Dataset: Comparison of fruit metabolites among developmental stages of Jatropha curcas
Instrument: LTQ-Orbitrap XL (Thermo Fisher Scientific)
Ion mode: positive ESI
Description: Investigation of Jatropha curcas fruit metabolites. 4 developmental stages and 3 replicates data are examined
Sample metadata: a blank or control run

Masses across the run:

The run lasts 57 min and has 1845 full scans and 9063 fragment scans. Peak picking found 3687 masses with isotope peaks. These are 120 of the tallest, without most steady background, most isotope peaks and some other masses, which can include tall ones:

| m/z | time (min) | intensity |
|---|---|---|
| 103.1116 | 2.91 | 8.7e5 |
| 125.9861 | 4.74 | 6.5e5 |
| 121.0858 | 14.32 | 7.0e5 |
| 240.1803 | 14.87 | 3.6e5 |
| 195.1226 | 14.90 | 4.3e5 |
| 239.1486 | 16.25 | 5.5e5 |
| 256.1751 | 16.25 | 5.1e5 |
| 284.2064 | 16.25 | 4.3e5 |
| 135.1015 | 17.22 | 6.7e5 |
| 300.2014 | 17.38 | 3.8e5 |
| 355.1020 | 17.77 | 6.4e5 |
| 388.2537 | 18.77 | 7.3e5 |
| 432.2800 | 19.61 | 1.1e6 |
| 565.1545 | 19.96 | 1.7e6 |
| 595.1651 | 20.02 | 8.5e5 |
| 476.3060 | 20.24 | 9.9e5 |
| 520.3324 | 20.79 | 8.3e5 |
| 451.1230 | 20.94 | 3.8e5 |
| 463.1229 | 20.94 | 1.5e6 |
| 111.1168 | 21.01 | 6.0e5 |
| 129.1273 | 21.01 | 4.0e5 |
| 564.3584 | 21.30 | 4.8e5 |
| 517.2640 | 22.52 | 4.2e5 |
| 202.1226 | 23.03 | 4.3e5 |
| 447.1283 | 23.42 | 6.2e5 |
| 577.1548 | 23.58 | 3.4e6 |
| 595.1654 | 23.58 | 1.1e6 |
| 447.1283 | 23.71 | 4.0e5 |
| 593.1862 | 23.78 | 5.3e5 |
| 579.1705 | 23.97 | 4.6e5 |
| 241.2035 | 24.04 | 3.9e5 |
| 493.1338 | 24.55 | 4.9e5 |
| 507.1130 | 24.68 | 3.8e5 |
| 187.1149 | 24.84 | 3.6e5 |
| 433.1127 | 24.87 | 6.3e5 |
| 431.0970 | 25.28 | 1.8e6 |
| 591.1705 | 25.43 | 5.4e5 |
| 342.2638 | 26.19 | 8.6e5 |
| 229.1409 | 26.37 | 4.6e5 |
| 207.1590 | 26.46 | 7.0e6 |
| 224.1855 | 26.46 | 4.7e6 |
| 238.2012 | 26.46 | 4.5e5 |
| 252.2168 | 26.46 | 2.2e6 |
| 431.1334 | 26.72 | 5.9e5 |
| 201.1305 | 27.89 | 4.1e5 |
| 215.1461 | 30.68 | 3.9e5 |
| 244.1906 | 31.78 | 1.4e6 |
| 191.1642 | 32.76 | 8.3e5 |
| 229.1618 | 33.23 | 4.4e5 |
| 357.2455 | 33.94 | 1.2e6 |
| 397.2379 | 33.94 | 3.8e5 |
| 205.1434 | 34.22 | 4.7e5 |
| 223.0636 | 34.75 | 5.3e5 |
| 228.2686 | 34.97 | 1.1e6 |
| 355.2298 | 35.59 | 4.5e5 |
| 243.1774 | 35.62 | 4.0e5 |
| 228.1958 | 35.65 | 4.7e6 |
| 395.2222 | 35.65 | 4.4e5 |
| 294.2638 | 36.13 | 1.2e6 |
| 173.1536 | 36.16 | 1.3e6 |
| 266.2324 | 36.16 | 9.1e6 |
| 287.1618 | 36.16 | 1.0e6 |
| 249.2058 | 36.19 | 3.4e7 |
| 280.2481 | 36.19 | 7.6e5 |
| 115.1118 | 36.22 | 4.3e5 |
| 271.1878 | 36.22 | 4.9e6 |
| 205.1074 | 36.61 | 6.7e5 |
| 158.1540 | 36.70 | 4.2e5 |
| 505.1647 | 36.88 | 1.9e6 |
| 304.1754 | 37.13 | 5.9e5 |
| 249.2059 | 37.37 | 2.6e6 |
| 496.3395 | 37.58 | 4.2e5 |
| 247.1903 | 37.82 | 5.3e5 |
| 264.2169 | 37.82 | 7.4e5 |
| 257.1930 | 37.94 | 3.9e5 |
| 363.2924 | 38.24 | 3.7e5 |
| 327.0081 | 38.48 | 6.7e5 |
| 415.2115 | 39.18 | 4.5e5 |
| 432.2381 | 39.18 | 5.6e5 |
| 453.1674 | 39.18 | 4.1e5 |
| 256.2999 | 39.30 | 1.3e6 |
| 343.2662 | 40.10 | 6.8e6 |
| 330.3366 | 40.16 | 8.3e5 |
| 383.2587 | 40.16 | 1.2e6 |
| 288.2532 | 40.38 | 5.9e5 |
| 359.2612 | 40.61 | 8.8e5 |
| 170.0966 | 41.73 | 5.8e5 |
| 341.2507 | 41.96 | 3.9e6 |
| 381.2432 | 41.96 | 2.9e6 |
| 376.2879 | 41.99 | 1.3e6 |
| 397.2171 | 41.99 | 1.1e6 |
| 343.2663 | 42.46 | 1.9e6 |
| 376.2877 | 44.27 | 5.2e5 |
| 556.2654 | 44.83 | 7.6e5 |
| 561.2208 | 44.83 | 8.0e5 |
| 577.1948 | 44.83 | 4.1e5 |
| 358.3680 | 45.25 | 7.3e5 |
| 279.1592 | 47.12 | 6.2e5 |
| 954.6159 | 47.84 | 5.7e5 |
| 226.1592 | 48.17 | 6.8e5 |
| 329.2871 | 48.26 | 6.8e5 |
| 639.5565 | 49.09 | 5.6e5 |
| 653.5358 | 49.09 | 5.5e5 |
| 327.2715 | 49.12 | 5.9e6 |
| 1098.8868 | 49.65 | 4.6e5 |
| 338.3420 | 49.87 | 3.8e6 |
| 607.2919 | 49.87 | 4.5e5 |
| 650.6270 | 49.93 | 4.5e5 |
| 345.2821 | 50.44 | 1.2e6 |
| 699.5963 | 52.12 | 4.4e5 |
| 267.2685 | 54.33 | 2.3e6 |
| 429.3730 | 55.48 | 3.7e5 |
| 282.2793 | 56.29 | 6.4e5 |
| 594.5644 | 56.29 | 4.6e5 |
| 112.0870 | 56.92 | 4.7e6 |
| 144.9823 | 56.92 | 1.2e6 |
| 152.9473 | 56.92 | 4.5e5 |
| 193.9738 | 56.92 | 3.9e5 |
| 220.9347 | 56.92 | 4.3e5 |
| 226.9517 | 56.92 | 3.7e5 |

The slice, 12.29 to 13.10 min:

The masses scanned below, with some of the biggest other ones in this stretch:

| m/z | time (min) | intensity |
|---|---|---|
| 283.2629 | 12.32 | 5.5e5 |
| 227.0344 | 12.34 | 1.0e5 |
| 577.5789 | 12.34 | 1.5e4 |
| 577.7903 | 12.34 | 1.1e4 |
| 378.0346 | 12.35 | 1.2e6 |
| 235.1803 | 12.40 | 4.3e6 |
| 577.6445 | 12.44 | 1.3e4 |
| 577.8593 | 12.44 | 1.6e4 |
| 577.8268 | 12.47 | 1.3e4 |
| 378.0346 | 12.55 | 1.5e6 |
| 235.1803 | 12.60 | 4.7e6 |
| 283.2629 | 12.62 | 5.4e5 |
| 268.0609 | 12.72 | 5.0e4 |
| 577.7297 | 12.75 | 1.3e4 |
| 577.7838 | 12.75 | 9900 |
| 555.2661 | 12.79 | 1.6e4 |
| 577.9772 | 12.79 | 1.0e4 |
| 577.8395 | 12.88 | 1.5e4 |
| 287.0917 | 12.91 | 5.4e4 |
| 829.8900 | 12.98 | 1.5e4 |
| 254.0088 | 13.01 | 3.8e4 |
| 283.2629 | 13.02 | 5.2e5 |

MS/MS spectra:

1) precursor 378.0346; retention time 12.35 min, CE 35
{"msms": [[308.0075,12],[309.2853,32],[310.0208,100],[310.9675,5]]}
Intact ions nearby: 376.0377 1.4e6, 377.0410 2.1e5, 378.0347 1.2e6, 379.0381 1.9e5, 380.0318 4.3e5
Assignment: Likely inorganic or metal-containing ion. This scan alone may not settle the call. Estimated probability 0.78.

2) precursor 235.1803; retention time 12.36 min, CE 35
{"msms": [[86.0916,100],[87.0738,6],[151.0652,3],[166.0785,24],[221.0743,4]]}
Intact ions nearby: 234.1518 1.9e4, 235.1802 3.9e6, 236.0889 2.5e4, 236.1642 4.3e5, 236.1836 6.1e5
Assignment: Ion formula probably C14H23N2O+. Much of the strong signal is not assigned to this ion.

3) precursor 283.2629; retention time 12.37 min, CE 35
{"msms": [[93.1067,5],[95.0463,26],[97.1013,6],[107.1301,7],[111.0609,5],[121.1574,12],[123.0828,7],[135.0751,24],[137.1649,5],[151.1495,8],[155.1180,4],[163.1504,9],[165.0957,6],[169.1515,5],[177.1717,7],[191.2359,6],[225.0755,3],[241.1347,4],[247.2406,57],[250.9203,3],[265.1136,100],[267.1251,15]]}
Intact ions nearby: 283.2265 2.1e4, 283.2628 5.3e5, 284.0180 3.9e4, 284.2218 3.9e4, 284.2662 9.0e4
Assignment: Ion formula probably C18H35O2+. The call may need more than this one scan. Much of the strong signal is not assigned to this ion.

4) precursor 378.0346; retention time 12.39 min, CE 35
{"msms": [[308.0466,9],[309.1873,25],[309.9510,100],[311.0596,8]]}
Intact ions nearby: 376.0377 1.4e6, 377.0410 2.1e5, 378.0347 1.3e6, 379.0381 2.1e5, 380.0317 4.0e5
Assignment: Likely inorganic or metal-containing ion. This scan alone may not settle the call. Estimated probability 0.78.

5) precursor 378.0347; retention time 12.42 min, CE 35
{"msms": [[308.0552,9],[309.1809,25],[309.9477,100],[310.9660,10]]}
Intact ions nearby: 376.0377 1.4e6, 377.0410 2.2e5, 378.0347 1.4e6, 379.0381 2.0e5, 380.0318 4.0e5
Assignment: Likely inorganic or metal-containing ion. Estimated probability 0.65.

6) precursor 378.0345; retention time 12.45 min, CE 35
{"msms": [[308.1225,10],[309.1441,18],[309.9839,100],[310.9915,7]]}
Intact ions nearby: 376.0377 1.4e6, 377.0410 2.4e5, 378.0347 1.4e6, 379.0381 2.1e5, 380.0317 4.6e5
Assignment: Likely inorganic or metal-containing ion. Estimated probability 0.80.

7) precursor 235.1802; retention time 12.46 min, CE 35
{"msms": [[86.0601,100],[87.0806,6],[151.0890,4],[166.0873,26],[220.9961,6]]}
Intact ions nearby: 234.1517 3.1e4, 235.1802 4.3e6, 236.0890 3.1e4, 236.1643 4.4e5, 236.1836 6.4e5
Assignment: Ion formula probably C14H23N2O+. Estimated probability 0.53.
Peak formulas, by exact mass: 86.0601 C4H8NO+; 87.0806 C5H11O+

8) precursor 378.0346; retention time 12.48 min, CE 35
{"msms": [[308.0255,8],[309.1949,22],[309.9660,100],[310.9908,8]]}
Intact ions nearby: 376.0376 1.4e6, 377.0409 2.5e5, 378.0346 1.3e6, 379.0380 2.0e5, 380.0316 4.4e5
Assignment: Likely inorganic or metal-containing ion. This scan alone may not settle the call. Estimated probability 0.78.

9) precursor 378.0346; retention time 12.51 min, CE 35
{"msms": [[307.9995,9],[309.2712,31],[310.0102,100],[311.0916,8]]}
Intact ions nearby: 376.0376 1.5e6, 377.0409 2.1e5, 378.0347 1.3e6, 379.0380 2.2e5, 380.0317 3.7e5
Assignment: Likely inorganic or metal-containing ion. This scan alone may not settle the call. Estimated probability 0.78.

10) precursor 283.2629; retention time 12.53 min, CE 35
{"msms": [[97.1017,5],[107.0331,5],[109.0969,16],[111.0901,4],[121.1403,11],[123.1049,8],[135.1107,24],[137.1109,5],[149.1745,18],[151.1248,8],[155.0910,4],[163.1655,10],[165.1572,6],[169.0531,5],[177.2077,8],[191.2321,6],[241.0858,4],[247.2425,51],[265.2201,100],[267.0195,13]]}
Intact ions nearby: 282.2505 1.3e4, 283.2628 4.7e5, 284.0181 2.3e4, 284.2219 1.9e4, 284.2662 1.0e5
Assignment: Ion formula probably C18H35O2+. The call may need more than this one scan. Much of the strong signal is not assigned to this ion.

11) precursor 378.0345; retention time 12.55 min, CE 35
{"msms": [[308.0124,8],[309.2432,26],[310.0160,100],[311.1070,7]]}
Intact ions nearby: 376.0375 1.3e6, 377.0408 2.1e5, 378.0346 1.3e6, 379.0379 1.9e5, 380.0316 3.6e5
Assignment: Likely inorganic or metal-containing ion. This scan alone may not settle the call. Estimated probability 0.78.

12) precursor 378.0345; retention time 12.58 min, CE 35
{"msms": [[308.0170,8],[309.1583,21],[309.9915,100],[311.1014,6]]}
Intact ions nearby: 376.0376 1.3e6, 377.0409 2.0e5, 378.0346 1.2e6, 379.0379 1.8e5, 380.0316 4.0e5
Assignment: Likely inorganic or metal-containing ion. This scan alone may not settle the call. Estimated probability 0.78.

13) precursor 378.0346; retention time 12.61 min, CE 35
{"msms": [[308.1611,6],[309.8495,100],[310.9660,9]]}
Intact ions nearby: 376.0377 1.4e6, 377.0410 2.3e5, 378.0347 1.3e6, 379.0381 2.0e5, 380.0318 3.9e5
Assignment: Likely inorganic or metal-containing ion. This scan alone may not settle the call. Estimated probability 0.78.

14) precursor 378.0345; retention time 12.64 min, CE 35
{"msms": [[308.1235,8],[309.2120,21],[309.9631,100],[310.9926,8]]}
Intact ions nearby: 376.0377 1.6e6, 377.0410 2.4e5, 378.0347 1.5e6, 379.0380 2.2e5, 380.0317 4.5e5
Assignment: Likely inorganic or metal-containing ion. This scan alone may not settle the call. Estimated probability 0.78.

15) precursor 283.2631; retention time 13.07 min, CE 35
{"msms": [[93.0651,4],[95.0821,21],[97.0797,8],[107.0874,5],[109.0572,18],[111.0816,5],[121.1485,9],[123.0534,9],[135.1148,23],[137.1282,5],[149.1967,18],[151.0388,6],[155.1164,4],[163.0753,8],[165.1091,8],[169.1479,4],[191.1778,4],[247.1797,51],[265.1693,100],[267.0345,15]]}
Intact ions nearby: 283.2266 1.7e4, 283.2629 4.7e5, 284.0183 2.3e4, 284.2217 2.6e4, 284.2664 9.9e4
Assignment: Ion formula probably C18H35O2+. The call may need more than this one scan. Much of the strong signal is not assigned to this ion.

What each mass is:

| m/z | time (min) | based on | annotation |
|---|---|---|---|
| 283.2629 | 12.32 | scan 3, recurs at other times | tentatively C18H35O2+ (the spectrum may be mixed) (perhaps background, or a peak's tail) |
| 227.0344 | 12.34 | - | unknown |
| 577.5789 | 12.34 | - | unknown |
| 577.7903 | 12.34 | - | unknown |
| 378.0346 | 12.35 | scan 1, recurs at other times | probably an inorganic or metal-containing ion (perhaps background, or a peak's tail) |
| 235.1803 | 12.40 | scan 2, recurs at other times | tentatively C14H23N2O+ (the spectrum may be mixed) (perhaps background, or a peak's tail) |
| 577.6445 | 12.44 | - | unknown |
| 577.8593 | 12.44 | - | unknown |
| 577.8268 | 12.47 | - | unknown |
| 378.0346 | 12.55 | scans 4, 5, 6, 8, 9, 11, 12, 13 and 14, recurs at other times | probably an inorganic or metal-containing ion (perhaps background, or a peak's tail) |
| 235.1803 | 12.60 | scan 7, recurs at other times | tentatively C14H23N2O+ (perhaps background, or a peak's tail) |
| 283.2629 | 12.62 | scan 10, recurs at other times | tentatively C18H35O2+ (the spectrum may be mixed) (perhaps background, or a peak's tail) |
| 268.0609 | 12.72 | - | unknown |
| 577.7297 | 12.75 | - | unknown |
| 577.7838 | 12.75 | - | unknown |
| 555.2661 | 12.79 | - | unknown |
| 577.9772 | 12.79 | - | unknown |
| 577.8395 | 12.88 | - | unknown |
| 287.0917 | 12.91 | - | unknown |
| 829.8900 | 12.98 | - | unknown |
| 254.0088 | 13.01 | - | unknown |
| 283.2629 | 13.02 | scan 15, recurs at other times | tentatively C18H35O2+ (the spectrum may be mixed) (perhaps background, or a peak's tail) |